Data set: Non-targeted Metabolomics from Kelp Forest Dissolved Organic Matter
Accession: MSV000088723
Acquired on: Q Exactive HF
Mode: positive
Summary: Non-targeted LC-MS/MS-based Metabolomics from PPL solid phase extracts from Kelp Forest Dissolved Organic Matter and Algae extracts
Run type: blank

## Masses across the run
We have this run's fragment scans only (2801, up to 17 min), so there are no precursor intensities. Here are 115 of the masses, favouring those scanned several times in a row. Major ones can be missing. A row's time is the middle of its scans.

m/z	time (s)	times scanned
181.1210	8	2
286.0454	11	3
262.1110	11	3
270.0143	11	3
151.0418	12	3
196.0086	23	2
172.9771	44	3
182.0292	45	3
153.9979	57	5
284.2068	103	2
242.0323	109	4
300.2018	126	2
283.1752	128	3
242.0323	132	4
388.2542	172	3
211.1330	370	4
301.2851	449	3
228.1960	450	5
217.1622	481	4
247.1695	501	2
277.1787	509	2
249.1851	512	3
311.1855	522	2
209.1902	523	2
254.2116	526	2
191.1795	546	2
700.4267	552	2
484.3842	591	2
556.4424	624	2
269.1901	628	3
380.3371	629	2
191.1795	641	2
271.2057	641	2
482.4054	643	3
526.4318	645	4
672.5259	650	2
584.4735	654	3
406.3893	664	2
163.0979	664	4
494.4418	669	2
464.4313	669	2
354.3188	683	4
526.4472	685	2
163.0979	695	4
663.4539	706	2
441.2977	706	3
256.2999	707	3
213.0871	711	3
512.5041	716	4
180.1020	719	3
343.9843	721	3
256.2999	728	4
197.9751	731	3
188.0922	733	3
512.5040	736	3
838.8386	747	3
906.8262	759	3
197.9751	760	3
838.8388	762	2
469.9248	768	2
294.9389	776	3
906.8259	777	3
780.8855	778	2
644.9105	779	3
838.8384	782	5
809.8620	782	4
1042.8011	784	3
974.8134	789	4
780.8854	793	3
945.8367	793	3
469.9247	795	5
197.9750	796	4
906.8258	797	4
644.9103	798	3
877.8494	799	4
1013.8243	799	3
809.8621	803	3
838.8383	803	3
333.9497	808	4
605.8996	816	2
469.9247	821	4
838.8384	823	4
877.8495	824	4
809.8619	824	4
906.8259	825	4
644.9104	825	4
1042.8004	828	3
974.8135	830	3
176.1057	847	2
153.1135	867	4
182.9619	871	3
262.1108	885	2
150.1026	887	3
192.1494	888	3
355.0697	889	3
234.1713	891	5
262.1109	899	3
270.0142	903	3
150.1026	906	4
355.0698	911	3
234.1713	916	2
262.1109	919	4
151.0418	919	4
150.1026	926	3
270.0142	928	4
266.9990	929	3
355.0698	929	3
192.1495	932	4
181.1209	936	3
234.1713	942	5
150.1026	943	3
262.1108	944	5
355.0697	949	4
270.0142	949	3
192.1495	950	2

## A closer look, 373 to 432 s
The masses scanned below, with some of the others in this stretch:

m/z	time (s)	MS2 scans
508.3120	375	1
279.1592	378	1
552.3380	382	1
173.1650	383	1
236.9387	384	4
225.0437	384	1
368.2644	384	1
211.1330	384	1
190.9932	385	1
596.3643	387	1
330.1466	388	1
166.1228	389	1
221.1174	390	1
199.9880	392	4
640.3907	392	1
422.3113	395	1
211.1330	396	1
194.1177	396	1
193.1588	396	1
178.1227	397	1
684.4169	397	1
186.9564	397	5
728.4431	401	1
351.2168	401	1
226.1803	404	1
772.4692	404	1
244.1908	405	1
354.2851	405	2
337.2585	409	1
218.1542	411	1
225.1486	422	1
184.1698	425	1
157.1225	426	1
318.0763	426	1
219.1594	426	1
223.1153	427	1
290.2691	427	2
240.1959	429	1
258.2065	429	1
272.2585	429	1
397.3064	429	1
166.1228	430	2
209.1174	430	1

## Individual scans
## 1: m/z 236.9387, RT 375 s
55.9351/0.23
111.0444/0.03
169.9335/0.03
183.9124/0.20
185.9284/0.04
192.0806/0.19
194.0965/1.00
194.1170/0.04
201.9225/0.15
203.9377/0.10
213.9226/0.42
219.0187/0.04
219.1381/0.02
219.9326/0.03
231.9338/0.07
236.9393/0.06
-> Reads as inorganic or metal-containing ion. This scan alone may not settle the call. (p = 0.78)

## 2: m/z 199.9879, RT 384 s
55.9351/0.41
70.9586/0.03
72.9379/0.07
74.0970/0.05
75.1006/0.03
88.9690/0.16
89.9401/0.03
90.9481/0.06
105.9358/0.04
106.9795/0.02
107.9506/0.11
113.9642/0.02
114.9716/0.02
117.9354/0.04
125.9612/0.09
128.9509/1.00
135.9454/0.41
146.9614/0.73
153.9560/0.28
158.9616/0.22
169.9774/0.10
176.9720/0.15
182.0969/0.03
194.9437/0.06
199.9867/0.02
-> Reads as inorganic or metal-containing ion. (p = 0.80)

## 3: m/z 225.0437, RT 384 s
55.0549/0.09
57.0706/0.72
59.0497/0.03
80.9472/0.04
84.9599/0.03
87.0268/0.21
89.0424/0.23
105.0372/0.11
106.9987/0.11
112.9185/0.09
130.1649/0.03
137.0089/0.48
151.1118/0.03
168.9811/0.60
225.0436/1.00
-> Ion formula probably C8H17OS3+. (p = 0.68).
Peak formulas, by exact mass: m/z 55.0549 C4H7+; m/z 57.0706 C4H9+; m/z 59.0497 C3H7O+; m/z 80.9472 HOS2+; m/z 87.0268 C4H7S+; m/z 89.0424 C4H9S+; m/z 105.0372 C4H9OS+; m/z 106.9987 C3H7S2+; m/z 137.0089 C4H9OS2+ loss of C4H8S; m/z 168.9811 C4H9OS3+ loss of C4H8; m/z 225.0436 C8H17OS3+ precursor
Structure candidates for C8H16OS3 [M+H]+, most likely first: CC1(C)CS(=O)CC(C)(C)SS1 (in silico) 0.08; Foetisulfide A, CCC(C)SSCC=C[S+](C)[O-] 0.05; CC1(C)CS(=O)C(C)(C)CSS1 (in silico) 0.04; CC1(C)CSSCC(C)(C)S1=O (in silico) 0.03; something else 0.80

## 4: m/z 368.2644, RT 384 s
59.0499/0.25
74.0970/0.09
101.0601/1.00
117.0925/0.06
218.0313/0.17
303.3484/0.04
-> Ion C17H38NO7+, likely [M+NH4]+ of C17H34O7; structure open. (p = 0.94).
Peak formulas, by exact mass: m/z 59.0499 C3H7O+; m/z 101.0601 C5H9O2+

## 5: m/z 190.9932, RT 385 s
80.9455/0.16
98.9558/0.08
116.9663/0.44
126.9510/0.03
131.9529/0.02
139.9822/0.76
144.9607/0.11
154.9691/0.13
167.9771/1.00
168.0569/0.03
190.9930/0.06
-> Reads as inorganic or metal-containing ion. (p = 0.80)

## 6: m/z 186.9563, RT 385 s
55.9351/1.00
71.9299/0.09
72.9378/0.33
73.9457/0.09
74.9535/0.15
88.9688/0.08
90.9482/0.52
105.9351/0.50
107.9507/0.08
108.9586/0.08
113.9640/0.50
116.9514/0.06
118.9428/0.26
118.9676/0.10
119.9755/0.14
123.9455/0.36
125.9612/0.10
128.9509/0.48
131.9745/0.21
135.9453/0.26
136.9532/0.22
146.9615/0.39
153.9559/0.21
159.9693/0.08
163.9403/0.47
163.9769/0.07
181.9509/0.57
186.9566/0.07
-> Reads as inorganic or metal-containing ion. (p = 0.80)

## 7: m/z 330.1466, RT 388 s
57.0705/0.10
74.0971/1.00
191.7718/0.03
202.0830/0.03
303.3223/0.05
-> By mass alone: 74.0971 C4H12N+, 57.0705 C4H9+. Formula: undetermined. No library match.

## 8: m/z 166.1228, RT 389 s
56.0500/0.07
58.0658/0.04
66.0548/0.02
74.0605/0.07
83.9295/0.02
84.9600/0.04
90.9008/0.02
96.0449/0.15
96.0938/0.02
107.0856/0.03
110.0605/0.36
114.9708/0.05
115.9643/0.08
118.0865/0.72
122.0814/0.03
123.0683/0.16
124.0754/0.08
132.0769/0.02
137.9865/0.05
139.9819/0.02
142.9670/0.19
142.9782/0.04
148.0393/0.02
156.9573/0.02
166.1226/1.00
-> The ion is C10H16NO+.

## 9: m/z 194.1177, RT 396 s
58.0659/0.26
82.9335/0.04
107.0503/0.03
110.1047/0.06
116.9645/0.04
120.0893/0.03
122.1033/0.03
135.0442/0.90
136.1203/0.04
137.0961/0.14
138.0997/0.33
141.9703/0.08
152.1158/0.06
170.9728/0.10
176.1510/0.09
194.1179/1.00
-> Ion C11H16NO2+, likely [M+H]+ of C11H15NO2; structure open. (p = 0.90).
Peak formulas, by exact mass: m/z 58.0659 C3H8N+; m/z 135.0442 C8H7O2+ loss of C3H9N; m/z 137.0961 C9H13O+ loss of C2H3NO; m/z 194.1179 C11H16NO2+ precursor
Structure candidates for C11H15NO2 [M+H]+, most likely first: Butyl 4-aminobenzoate, CCCCOC(=O)c1ccc(N)cc1 0.12; something else 0.88

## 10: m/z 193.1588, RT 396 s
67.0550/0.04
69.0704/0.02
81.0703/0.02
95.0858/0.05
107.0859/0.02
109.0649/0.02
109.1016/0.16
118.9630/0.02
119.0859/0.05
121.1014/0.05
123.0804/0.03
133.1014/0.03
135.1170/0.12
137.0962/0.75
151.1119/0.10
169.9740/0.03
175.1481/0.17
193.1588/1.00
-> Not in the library, but it fragments like Cashmeran (CC1C(C)(C)C2=C(C(=O)CCC2)C1(C)C) offset by -14.0157 = -CH2. (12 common, 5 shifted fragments) Formula C13H20O, [M+H]+. Probably one CH2 fewer (demethylated form or lower homolog); the site is not known. The link is tentative.
Peak formulas, by exact mass: m/z 67.0550 C5H7+; m/z 69.0704 C5H9+; m/z 81.0703 C6H9+; m/z 95.0858 C7H11+ loss of C6H10O; m/z 107.0859 C8H11+ loss of C5H10O; m/z 109.0649 C7H9O+ loss of C6H12; m/z 109.1016 C8H13+ loss of C5H8O; m/z 119.0859 C9H11+ loss of C4H10O; m/z 121.1014 C9H13+ loss of C4H8O; m/z 123.0804 C8H11O+ loss of C5H10; m/z 133.1014 C10H13+ loss of C3H8O; m/z 135.1170 C10H15+ loss of C3H6O; m/z 137.0962 C9H13O+ loss of C4H8; m/z 151.1119 C10H15O+ loss of C3H6; m/z 175.1481 C13H19+ loss of H2O; m/z 193.1588 C13H21O+ precursor

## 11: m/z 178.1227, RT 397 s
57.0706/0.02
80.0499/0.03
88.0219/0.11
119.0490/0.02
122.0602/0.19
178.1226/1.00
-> Tentatively n-tert-butyl-alpha-phenylnitrone, CC(C)(C)[N+]([O-])=Cc1ccccc1 (C11H15NO, [M+H]+). (p = 0.51).
Peak formulas, by exact mass: m/z 57.0706 C4H9+; m/z 80.0499 C5H6N+ loss of C6H10O; m/z 119.0490 C8H7O+ loss of C3H9N; m/z 122.0602 C7H8NO+ loss of C4H8; m/z 178.1226 C11H16NO+ precursor
Structure candidates for C11H15NO [M+H]+, most likely first: n-tert-butyl-alpha-phenylnitrone, CC(C)(C)[N+]([O-])=Cc1ccccc1 0.51; something else 0.49

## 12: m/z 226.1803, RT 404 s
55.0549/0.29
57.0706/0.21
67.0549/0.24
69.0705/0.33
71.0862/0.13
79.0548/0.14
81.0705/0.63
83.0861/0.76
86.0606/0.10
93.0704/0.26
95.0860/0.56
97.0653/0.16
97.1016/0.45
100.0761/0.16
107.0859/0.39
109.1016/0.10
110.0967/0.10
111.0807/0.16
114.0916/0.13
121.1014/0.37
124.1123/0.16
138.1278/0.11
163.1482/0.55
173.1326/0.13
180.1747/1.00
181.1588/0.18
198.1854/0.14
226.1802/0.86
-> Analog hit: FA 13:1;O2 | [M+H-H2O]+ | delta -0.9840 | +HN -O. 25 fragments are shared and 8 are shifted. That gives C13H24NO2+. Reads as O replaced by NH (such as acid to amide). The scaffold is a hypothesis.
Peak formulas, by exact mass: m/z 55.0549 C4H7+; m/z 57.0706 C4H9+; m/z 67.0549 C5H7+; m/z 69.0705 C5H9+; m/z 71.0862 C5H11+; m/z 79.0548 C6H7+; m/z 81.0705 C6H9+; m/z 83.0861 C6H11+; m/z 93.0704 C7H9+; m/z 95.0860 C7H11+; m/z 97.0653 C6H9O+; m/z 97.1016 C7H13+; m/z 100.0761 C5H10NO+; m/z 107.0859 C8H11+; m/z 109.1016 C8H13+; m/z 110.0967 C7H12N+; m/z 111.0807 C7H11O+; m/z 114.0916 C6H12NO+; m/z 121.1014 C9H13+; m/z 124.1123 C8H14N+; m/z 138.1278 C9H16N+ loss of C4H8O2; m/z 163.1482 C12H19+ loss of CH5NO2; m/z 180.1747 C12H22N+ loss of CH2O2; m/z 181.1588 C12H21O+ loss of CH3NO; m/z 226.1802 C13H24NO2+ precursor

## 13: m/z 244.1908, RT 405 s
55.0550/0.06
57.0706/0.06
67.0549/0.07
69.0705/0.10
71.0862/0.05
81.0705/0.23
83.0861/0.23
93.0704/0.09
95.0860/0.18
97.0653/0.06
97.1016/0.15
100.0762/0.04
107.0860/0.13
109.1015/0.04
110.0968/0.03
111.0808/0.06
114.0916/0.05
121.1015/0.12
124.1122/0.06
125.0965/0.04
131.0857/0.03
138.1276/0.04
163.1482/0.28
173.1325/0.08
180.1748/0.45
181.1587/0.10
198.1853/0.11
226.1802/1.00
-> Ion C13H26NO3+, likely [M+H]+ of C13H25NO3; structure open. (p = 0.98).
Peak formulas, by exact mass: m/z 55.0550 C4H7+; m/z 57.0706 C4H9+; m/z 67.0549 C5H7+; m/z 69.0705 C5H9+; m/z 71.0862 C5H11+; m/z 81.0705 C6H9+; m/z 83.0861 C6H11+; m/z 93.0704 C7H9+; m/z 95.0860 C7H11+; m/z 97.0653 C6H9O+; m/z 97.1016 C7H13+; m/z 100.0762 C5H10NO+; m/z 107.0860 C8H11+; m/z 109.1015 C8H13+; m/z 111.0808 C7H11O+; m/z 114.0916 C6H12NO+; m/z 121.1015 C9H13+; m/z 124.1122 C8H14N+; m/z 138.1276 C9H16N+; m/z 163.1482 C12H19+; m/z 173.1325 C13H17+; m/z 180.1748 C12H22N+ loss of CH2O2 + H2O; m/z 181.1587 C12H21O+ loss of CH5NO2; m/z 198.1853 C12H24NO+ loss of CH2O2; m/z 226.1802 C13H24NO2+ loss of H2O
Structure candidates for C13H25NO3 [M+H]+, most likely first: 13-amino-13-oxotridecanoic acid, NC(=O)CCCCCCCCCCCC(=O)O (in silico) 0.21; something else 0.79

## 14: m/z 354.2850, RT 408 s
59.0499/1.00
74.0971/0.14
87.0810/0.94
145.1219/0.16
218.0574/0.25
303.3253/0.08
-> Ion C17H40NO6+, likely [M+NH4]+ of C17H36O6; structure open. (p = 0.97).
Peak formulas, by exact mass: m/z 59.0499 C3H7O+; m/z 87.0810 C5H11O+; m/z 145.1219 C8H17O2+
Structure candidates for C17H36O6 [M+NH4]+, most likely first: CCOCC(C)OCC(C)OCC(C)OCC(C)OCC(C)O 0.22; CCOC(C)COC(C)COC(C)COC(C)COC(C)CO 0.09; CCOC(CC)OC(CC)OCOC(CC)OC(CC)OCC (in silico) 0.04; something else 0.65

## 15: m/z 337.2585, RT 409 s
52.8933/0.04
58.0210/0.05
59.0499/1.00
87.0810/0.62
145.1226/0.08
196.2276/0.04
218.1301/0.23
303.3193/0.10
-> Comes out with scan 14, and the two masses fit one molecule, C17H36O6, as [M+NH4]+ there and [M+H]+ here. So this ion is probably C17H37O6+.
Peak formulas, by exact mass: m/z 59.0499 C3H7O+; m/z 87.0810 C5H11O+; m/z 145.1226 C8H17O2+
Structure candidates for C17H36O6 [M+H]+, most likely first: CCOC(C)COC(C)COC(C)COC(C)COC(C)CO 0.42; CCOCC(C)OCC(C)OCC(C)OCC(C)OCC(C)O 0.11; CC(O)COC(C)COC(C)(C)OC(C)C(C)(C)OCC(C)O 0.06; something else 0.41

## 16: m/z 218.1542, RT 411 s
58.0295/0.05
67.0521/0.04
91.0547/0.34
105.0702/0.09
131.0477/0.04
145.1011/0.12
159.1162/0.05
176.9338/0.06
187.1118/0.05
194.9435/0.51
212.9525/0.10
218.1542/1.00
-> Ion C14H20NO+, likely [M+H]+ of C14H19NO; structure open.

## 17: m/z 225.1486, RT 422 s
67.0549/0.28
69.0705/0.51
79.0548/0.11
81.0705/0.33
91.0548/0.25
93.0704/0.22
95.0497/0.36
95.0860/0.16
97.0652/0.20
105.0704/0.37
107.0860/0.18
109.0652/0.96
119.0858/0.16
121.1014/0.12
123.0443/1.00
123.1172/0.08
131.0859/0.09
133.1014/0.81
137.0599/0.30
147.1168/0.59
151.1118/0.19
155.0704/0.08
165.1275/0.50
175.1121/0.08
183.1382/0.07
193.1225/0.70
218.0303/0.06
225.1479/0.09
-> Ion C13H21O3+, likely [M+H]+ of C13H20O3; structure open. (p = 0.98).
Peak formulas, by exact mass: m/z 67.0549 C5H7+; m/z 69.0705 C5H9+; m/z 79.0548 C6H7+; m/z 81.0705 C6H9+; m/z 91.0548 C7H7+; m/z 93.0704 C7H9+; m/z 95.0497 C6H7O+; m/z 95.0860 C7H11+; m/z 97.0652 C6H9O+; m/z 105.0704 C8H9+; m/z 107.0860 C8H11+; m/z 109.0652 C7H9O+; m/z 119.0858 C9H11+; m/z 121.1014 C9H13+; m/z 123.0443 C7H7O2+; m/z 123.1172 C9H15+; m/z 131.0859 C10H11+; m/z 133.1014 C10H13+ loss of C3H8O3; m/z 137.0599 C8H9O2+ loss of C5H12O; m/z 147.1168 C11H15+ loss of C2H6O3; m/z 151.1118 C10H15O+ loss of C3H6O2; m/z 155.0704 C8H11O3+ loss of C5H10; m/z 165.1275 C11H17O+ loss of C2H4O2; m/z 175.1121 C12H15O+; m/z 183.1382 C11H19O2+ loss of C2H2O; m/z 193.1225 C12H17O2+ loss of CH4O; m/z 225.1479 C13H21O3+ precursor

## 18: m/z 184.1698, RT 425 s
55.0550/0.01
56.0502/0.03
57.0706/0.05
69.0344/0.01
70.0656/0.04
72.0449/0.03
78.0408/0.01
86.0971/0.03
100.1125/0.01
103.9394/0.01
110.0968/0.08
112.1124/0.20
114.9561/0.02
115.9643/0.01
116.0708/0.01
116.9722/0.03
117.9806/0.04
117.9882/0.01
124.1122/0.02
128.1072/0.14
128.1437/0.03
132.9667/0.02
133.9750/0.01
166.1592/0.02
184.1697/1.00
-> Ion C11H22NO+, likely [M+H]+ of C11H21NO; structure open. (p = 0.93).
Peak formulas, by exact mass: m/z 55.0550 C4H7+; m/z 56.0502 C3H6N+; m/z 57.0706 C4H9+; m/z 69.0344 C4H5O+; m/z 70.0656 C4H8N+; m/z 72.0449 C3H6NO+; m/z 86.0971 C5H12N+ loss of C6H10O; m/z 100.1125 C6H14N+ loss of C5H8O; m/z 110.0968 C7H12N+ loss of C4H10O; m/z 112.1124 C7H14N+ loss of C4H8O; m/z 124.1122 C8H14N+ loss of C3H8O; m/z 128.1072 C7H14NO+ loss of C4H8; m/z 128.1437 C8H18N+ loss of C3H4O; m/z 166.1592 C11H20N+ loss of H2O; m/z 184.1697 C11H22NO+ precursor
Structure candidates for C11H21NO [M+H]+, most likely first: 3-(dibutylamino)prop-2-enal, CCCCN(C=CC=O)CCCC 0.15; something else 0.85

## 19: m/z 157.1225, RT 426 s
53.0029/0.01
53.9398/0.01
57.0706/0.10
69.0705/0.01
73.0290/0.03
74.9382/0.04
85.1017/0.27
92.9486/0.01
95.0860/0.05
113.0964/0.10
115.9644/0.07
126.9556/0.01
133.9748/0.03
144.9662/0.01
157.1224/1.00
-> The ion is C9H17O2+. (p = 0.99).
Peak formulas, by exact mass: m/z 57.0706 C4H9+; m/z 73.0290 C3H5O2+ loss of C6H12; m/z 85.1017 C6H13+ loss of C3H4O2; m/z 95.0860 C7H11+ loss of C2H6O2; m/z 113.0964 C7H13O+ loss of C2H4O; m/z 157.1224 C9H17O2+ precursor

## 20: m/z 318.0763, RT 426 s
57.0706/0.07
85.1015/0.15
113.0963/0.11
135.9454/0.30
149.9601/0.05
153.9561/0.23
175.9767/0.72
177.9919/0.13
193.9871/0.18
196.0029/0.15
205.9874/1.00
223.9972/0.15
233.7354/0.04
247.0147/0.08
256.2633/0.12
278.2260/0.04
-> By mass alone: 113.0963 C7H13O+, 85.1015 C6H13+. Formula: undetermined. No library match.

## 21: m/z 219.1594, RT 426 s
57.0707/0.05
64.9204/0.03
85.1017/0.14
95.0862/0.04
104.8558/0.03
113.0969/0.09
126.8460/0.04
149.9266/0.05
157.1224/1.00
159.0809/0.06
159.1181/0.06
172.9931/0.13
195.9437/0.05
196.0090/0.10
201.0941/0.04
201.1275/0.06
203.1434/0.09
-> Ion C11H23O4+, likely [M+H]+ of C11H22O4; structure open. (p = 0.89).
Peak formulas, by exact mass: m/z 57.0707 C4H9+; m/z 85.1017 C6H13+; m/z 95.0862 C7H11+; m/z 113.0969 C7H13O+; m/z 157.1224 C9H17O2+ loss of C2H6O2
Structure candidates for C11H22O4 [M+H]+, most likely first: 2-(2-hydroxyethoxy)ethyl heptanoate, CCCCCCC(=O)OCCOCCO 0.43; something else 0.57

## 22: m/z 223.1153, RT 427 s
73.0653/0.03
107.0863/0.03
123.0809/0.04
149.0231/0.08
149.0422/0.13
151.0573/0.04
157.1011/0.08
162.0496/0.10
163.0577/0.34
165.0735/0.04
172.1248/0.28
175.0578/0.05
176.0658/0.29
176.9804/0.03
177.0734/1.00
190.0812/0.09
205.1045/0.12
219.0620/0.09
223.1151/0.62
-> The ion is C13H19OS+. (p = 1.00).
Peak formulas, by exact mass: m/z 123.0809 C8H11O+; m/z 149.0422 C9H9S+ loss of C4H10O; m/z 151.0573 C9H11S+ loss of C4H8O; m/z 157.1011 C12H13+; m/z 162.0496 C10H10S+•; m/z 163.0577 C10H11S+ loss of C3H8O; m/z 172.1248 C13H16+•; m/z 175.0578 C11H11S+; m/z 176.0658 C11H12S+•; m/z 177.0734 C11H13S+ loss of C2H6O; m/z 205.1045 C13H17S+ loss of H2O; m/z 223.1151 C13H19OS+ precursor

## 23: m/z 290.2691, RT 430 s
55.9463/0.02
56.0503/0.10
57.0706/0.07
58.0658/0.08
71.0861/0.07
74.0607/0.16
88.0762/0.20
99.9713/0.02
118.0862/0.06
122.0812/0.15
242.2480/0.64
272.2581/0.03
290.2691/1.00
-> The ion is C16H36NO3+. (p = 0.99).
Peak formulas, by exact mass: m/z 56.0503 C3H6N+; m/z 57.0706 C4H9+; m/z 58.0658 C3H8N+; m/z 71.0861 C5H11+; m/z 74.0607 C3H8NO+; m/z 88.0762 C4H10NO+; m/z 118.0862 C5H12NO2+; m/z 122.0812 C4H12NO3+; m/z 242.2480 C15H32NO+ loss of CH4O2; m/z 272.2581 C16H34NO2+ loss of H2O; m/z 290.2691 C16H36NO3+ precursor

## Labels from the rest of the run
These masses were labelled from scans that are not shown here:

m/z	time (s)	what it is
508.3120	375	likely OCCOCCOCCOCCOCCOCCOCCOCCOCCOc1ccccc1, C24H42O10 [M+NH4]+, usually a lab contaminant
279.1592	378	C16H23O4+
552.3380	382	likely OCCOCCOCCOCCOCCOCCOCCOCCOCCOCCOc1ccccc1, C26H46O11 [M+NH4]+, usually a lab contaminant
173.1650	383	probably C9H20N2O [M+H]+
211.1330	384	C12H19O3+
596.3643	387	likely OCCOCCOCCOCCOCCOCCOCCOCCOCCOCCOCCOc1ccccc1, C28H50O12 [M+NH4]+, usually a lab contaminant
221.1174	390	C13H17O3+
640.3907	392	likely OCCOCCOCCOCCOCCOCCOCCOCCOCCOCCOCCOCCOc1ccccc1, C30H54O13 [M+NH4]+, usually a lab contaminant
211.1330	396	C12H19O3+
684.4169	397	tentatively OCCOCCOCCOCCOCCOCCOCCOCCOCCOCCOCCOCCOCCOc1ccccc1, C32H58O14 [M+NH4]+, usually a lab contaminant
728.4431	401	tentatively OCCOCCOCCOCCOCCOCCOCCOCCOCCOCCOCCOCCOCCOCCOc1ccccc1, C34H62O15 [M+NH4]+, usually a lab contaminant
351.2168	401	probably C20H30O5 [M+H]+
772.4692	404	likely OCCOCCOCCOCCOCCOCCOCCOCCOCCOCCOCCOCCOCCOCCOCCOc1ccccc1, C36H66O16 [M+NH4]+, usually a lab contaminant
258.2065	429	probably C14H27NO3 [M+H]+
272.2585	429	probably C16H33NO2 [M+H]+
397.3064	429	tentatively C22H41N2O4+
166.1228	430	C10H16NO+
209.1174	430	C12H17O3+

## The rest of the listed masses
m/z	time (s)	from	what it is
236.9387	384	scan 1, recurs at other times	probably an inorganic or metal-containing ion (perhaps background, or a peak's tail)
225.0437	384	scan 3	tentatively C8H17OS3+
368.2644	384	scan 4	probably C17H34O7 [M+NH4]+
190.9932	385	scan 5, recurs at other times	probably an inorganic or metal-containing ion (perhaps background, or a peak's tail)
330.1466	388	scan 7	unassigned
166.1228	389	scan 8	probably C10H16NO+
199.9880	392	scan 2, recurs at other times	probably an inorganic or metal-containing ion (perhaps background, or a peak's tail)
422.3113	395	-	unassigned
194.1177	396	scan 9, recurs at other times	probably C11H15NO2 [M+H]+ (perhaps background, or a peak's tail)
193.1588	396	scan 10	probably C13H20O [M+H]+
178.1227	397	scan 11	tentatively n-tert-butyl-alpha-phenylnitrone, C11H15NO [M+H]+
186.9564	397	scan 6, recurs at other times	probably an inorganic or metal-containing ion (perhaps background, or a peak's tail)
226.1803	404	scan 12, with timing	probably [M+H-H2O]+ of the molecule that gives 244.1908 (C13H25NO3)
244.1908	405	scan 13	probably C13H25NO3 [M+H]+
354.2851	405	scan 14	probably C17H36O6 [M+NH4]+
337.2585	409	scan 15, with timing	probably [M+H]+ of the molecule that gives 354.2851 (C17H36O6)
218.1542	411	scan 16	probably C14H19NO [M+H]+
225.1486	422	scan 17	probably C13H20O3 [M+H]+
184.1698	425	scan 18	probably C11H21NO [M+H]+
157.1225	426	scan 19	C9H17O2+
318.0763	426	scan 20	unassigned
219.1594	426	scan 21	probably C11H22O4 [M+H]+
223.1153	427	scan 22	C13H19OS+
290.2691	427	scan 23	C16H36NO3+
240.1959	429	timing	probably [M+H-H2O]+ of the molecule that gives 258.2065 (C14H27NO3)

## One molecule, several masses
- At 405 s, 2 masses probably come from one molecule, C13H25NO3: 244.1908 [M+H]+ and 226.1803 [M+H-H2O]+.
- At 405 s, 2 masses probably come from one molecule, C17H36O6: 354.2851 [M+NH4]+ and 337.2585 [M+H]+.
- At 429 s, 2 masses probably come from one molecule, C14H27NO3: 258.2065 [M+H]+ and 240.1959 [M+H-H2O]+.